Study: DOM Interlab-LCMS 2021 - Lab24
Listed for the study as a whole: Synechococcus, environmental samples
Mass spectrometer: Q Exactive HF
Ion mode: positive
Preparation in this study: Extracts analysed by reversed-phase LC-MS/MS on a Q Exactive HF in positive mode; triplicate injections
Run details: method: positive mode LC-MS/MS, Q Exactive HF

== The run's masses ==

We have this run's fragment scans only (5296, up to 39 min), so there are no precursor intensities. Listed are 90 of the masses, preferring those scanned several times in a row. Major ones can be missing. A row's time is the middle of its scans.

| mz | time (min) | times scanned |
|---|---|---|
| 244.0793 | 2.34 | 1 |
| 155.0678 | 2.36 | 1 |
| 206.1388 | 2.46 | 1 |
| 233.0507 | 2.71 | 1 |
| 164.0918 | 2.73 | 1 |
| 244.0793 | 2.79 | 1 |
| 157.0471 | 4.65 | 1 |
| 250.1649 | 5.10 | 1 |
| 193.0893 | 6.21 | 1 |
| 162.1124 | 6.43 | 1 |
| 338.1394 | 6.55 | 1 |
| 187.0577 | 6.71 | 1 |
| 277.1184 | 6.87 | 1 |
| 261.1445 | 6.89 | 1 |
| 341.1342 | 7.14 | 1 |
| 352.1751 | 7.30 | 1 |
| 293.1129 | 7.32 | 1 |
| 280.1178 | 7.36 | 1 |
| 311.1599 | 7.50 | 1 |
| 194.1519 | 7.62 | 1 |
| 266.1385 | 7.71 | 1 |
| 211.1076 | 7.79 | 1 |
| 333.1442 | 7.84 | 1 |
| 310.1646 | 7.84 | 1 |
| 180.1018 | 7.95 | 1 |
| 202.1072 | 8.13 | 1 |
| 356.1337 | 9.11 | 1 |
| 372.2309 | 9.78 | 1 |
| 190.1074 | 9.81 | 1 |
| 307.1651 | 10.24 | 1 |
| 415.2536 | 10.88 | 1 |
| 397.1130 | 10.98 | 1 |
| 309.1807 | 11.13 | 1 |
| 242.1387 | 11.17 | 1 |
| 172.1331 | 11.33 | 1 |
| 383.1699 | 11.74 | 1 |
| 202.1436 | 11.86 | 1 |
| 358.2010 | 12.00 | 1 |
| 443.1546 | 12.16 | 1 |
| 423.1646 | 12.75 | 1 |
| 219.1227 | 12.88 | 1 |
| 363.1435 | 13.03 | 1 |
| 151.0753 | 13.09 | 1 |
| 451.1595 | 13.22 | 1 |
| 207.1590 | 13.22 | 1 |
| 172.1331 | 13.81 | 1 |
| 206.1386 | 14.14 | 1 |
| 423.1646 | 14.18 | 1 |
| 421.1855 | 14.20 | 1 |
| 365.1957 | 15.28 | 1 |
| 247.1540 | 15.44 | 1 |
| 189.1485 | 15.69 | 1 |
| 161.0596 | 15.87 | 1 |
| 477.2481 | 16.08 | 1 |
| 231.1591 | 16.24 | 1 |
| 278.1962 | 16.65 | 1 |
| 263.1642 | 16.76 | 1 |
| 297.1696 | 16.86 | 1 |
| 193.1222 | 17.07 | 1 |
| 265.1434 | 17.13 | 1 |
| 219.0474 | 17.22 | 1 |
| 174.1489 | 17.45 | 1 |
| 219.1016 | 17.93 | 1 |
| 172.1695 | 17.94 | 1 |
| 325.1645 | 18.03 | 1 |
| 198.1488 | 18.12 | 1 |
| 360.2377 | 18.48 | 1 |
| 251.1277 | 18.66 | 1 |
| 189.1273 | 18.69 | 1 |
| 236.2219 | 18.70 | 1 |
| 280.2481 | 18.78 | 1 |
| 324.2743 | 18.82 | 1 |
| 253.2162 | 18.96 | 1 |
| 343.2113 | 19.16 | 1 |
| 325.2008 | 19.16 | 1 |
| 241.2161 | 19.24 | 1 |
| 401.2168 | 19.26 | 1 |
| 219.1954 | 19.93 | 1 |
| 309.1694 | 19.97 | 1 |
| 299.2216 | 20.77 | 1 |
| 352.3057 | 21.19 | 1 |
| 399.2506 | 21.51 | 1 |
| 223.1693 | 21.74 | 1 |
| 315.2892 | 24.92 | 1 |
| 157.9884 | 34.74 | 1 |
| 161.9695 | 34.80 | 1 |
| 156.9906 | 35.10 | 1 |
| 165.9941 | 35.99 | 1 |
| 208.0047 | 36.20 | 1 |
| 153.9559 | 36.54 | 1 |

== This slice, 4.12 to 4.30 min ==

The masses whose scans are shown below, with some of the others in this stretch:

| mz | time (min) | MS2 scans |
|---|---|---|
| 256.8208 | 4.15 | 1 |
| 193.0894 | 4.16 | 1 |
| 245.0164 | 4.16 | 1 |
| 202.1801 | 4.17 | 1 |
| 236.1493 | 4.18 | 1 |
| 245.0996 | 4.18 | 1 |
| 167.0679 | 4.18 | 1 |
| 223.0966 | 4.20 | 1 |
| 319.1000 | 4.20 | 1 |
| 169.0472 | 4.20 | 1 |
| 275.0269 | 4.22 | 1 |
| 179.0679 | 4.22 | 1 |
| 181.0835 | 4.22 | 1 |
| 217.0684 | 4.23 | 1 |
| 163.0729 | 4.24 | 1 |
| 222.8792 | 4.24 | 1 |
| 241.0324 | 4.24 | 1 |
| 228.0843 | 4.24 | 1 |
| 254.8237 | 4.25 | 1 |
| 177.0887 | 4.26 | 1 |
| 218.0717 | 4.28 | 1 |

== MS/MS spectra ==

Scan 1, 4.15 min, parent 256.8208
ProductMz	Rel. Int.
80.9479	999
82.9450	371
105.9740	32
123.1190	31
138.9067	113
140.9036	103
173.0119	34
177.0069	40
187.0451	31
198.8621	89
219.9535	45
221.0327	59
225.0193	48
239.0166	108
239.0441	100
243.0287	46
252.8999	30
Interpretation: Reads as inorganic or metal-containing ion.

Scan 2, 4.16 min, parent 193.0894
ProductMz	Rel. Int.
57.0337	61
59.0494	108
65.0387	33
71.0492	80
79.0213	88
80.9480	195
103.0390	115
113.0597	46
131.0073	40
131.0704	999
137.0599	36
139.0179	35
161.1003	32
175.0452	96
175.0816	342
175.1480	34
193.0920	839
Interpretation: By mass alone: 131.0704 C6H11O3+, 103.0390 C4H7O3+, 71.0492 C4H7O+, 59.0494 C3H7O+, 57.0337 C3H5O+. No confident formula. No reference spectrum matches.

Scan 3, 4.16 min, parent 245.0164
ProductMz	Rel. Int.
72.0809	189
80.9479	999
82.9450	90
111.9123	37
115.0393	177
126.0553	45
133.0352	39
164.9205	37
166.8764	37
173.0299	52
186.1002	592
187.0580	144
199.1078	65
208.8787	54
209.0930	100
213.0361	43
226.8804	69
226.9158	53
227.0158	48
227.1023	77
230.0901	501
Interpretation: No confident formula. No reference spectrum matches.

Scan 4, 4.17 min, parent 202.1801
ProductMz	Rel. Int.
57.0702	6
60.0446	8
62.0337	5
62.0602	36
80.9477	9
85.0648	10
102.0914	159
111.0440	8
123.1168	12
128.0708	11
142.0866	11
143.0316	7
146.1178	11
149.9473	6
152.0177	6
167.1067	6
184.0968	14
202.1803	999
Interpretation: Likely 4-Hydroxy-1-(2-hydroxyethyl)-2,2,6,6-tetramethylpiperidine, CC1(C)CC(O)CC(C)(C)N1CCO (C11H23NO2, [M+H]+).
Chance of each structure for C11H23NO2 [M+H]+: 4-Hydroxy-1-(2-hydroxyethyl)-2,2,6,6-tetramethylpiperidine, CC1(C)CC(O)CC(C)(C)N1CCO 76%; 1-(2-hydroxyethyl)-2,2,5,6-tetramethylpiperidin-4-ol, CC1C(O)CC(C)(C)N(CCO)C1C 4%; 1-(2-hydroxyethyl)-2,2,5,5-tetramethylpiperidin-4-ol, CC1(C)CN(CCO)C(C)(C)CC1O 4%; something else 16%
Peak assignments: 202.1803 = C11H24NO2+ precursor; 146.1178 = C7H16NO2+ (loss of C4H8); 123.1168 = C9H15+; 102.0914 = C5H12NO+; 85.0648 = C5H9O+; 62.0602 = C2H8NO+; 60.0446 = C2H6NO+

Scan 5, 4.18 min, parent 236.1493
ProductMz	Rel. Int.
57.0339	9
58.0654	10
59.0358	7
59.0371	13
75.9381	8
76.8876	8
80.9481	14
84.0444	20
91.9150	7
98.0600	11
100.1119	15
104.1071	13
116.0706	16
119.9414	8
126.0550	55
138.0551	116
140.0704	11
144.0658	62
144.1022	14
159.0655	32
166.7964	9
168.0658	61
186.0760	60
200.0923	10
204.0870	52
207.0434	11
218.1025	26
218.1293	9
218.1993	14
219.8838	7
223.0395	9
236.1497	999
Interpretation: Best ion formula, uncertain: C10H22NO5+. This spectrum alone may not be enough to confirm it.
Chance of each structure for C10H21NO5 [M]+: C[N+](C)(C)C(CCOCC(O)CO)C(=O)[O-] 24%; something else 76%
Peak assignments: 236.1497 = C10H22NO5+ precursor; 159.0655 = C7H11O4+; 144.1022 = C7H14NO2+ (loss of C3H8O3); 140.0704 = C7H10NO2+; 138.0551 = C7H8NO2+; 126.0550 = C6H8NO2+; 116.0706 = C5H10NO2+; 104.1071 = C5H14NO+; 100.1119 = C6H14N+; 98.0600 = C5H8NO+; 84.0444 = C4H6NO+; 58.0654 = C3H8N+; 57.0339 = C3H5O+

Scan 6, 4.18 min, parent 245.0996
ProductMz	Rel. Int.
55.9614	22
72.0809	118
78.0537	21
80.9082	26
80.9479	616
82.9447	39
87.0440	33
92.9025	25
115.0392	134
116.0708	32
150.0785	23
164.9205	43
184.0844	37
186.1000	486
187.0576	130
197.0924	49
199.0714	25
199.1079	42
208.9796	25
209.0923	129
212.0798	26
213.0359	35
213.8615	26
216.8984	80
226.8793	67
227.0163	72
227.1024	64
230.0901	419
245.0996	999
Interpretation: By mass alone: 116.0708 C5H10NO2+, 87.0440 C4H7O2+, 72.0809 C4H10N+. No confident formula. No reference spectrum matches.

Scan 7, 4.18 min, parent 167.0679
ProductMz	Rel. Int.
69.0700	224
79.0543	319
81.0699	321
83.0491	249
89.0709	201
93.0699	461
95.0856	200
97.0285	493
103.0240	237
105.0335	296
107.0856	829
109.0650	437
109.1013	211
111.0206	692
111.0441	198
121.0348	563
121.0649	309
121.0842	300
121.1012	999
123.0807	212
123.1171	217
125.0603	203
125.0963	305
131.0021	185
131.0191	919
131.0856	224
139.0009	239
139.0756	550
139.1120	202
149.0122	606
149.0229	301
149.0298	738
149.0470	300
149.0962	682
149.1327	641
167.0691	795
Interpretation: By mass alone: 111.0441 C6H7O2+, 97.0285 C5H5O2+, 95.0856 C7H11+, 89.0709 C3H9N2O+, 83.0491 C5H7O+, 81.0699 C6H9+, 69.0700 C5H9+. No confident formula. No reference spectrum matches.

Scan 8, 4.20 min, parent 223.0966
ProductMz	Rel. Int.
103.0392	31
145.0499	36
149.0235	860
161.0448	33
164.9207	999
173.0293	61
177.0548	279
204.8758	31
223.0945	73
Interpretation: Ion formula C12H15O4+; adduct and structure open.
Peak assignments: 223.0945 = C12H15O4+ precursor; 177.0548 = C10H9O3+ (loss of C2H6O); 149.0235 = C8H5O3+ (loss of C4H10O)

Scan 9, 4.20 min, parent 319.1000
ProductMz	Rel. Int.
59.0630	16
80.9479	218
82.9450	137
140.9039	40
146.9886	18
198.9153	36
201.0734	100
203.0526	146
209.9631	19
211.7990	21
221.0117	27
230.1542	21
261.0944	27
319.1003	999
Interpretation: Ion C11H20NaO9+, likely [M+Na]+ of C11H20O9; structure open.

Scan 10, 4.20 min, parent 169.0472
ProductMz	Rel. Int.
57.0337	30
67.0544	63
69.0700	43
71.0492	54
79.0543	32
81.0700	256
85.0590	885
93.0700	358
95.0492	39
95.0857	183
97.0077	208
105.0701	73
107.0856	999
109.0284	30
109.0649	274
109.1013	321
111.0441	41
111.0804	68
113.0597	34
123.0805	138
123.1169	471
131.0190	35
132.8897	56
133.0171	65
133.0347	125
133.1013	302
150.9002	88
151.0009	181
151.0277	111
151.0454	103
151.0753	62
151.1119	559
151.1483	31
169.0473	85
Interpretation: Best ion formula, uncertain: C6H10NaO4+. Some main peaks are unassigned, so the spectrum may be mixed.

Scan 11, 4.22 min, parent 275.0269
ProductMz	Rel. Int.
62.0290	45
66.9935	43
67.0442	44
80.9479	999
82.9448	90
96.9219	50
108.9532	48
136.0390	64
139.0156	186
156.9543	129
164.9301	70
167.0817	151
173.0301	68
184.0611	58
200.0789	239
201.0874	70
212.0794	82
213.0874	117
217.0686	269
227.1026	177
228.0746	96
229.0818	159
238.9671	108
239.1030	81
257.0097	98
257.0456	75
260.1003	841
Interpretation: By mass alone: 136.0390 C7H6NO2+. No confident formula. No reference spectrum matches.

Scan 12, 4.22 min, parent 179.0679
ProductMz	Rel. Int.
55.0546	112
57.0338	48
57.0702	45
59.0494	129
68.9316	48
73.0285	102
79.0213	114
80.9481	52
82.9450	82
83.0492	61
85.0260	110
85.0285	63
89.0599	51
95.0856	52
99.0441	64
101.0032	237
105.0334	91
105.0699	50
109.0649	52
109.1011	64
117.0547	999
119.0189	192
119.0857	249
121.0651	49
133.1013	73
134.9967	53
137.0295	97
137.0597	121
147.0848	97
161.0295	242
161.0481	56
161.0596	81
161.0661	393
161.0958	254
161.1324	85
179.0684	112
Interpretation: By mass alone: 137.0597 C8H9O2+, 117.0547 C5H9O3+, 109.0649 C7H9O+, 99.0441 C5H7O2+, 95.0856 C7H11+, 89.0599 C4H9O2+, 85.0285 C4H5O2+, 83.0492 C5H7O+, 73.0285 C3H5O2+, 59.0494 C3H7O+, 55.0546 C4H7+. No confident formula. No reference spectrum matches.

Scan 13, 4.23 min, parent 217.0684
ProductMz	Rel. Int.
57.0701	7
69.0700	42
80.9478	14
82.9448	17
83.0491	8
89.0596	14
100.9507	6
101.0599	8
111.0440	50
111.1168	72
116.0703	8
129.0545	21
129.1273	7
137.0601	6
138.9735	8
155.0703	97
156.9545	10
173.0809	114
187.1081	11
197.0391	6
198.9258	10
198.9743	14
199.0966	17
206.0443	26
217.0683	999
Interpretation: Best ion formula, uncertain: C7H14NaO6+. May be an in-source fragment.

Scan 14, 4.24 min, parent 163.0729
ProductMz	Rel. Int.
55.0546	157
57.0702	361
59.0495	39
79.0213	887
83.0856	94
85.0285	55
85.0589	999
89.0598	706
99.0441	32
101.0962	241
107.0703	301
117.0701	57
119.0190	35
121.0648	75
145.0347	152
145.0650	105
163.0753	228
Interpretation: Ion C10H11O2+, likely [M+H]+ of C10H10O2; structure open. Some main peaks are unassigned, so the spectrum may be mixed.

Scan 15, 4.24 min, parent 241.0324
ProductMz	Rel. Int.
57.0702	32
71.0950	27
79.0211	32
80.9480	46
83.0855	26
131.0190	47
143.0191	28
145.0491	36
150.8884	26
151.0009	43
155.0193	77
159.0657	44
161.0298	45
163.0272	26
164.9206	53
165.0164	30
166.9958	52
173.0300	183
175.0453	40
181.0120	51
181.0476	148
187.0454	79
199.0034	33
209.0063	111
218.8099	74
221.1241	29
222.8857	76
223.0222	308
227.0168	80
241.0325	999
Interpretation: Precursor loses H2O to 223.0222, CH4O to 209.0063, C2H4O2 to 181.0120. By mass alone: 57.0702 C4H9+. No confident formula. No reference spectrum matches.

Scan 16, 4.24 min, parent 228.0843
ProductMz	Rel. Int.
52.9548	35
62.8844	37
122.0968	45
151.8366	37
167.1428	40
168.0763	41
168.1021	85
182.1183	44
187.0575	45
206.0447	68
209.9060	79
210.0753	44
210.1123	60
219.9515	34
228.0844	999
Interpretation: Best ion formula, uncertain: C8H15NNaO5+. This spectrum alone may not be enough to confirm it.

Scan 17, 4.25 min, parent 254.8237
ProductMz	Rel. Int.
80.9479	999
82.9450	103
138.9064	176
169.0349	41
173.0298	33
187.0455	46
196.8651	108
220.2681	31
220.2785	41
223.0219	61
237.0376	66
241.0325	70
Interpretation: Reads as salt cluster ion (Cl4Na5+).

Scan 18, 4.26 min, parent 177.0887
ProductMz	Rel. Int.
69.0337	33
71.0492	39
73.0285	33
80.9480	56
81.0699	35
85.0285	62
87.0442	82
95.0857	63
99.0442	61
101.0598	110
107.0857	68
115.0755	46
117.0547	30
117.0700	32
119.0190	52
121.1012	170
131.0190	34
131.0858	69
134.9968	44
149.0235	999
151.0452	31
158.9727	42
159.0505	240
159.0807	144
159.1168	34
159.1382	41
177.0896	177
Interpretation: Ion formula C9H14NaO2+; adduct and structure open. Another ion of the same compound would help confirm this.

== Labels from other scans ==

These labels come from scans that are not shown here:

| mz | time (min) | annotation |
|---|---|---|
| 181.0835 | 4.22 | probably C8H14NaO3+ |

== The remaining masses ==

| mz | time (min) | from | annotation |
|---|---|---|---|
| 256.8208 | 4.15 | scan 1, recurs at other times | probably an inorganic or metal-containing ion (perhaps background, or a peak's tail) |
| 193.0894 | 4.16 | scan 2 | unknown |
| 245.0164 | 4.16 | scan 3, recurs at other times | unknown (perhaps background, or a peak's tail) |
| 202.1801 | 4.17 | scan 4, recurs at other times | likely 4-Hydroxy-1-(2-hydroxyethyl)-2,2,6,6-tetramethylpiperidine, C11H23NO2 [M+H]+, usually a lab contaminant (perhaps background, or a peak's tail) |
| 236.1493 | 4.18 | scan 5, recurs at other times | tentatively C10H22NO5+ (perhaps background, or a peak's tail) |
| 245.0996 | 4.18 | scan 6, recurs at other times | unknown (perhaps background, or a peak's tail) |
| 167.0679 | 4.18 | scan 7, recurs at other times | unknown (perhaps background, or a peak's tail) |
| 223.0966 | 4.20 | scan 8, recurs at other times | C12H15O4+ (perhaps background, or a peak's tail) |
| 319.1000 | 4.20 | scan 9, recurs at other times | probably C11H20O9 [M+Na]+ (perhaps background, or a peak's tail) |
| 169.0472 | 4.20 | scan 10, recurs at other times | tentatively C6H10NaO4+ (the spectrum may be mixed) (perhaps background, or a peak's tail) |
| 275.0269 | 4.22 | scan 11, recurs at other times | unknown (perhaps background, or a peak's tail) |
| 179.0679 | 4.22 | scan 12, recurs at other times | unknown (perhaps background, or a peak's tail) |
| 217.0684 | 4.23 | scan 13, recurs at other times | tentatively C7H14NaO6+ (perhaps background, or a peak's tail) |
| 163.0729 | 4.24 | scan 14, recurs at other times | probably C10H10O2 [M+H]+ (the spectrum may be mixed) (perhaps background, or a peak's tail) |
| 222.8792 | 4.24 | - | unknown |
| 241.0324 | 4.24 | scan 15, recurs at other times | unknown (perhaps background, or a peak's tail) |
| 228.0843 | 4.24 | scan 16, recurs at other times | tentatively C8H15NNaO5+ (perhaps background, or a peak's tail) |
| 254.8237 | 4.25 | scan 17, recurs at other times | probably a salt cluster ion (perhaps background, or a peak's tail) |
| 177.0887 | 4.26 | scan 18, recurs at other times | probably C9H14NaO2+ (perhaps background, or a peak's tail) |
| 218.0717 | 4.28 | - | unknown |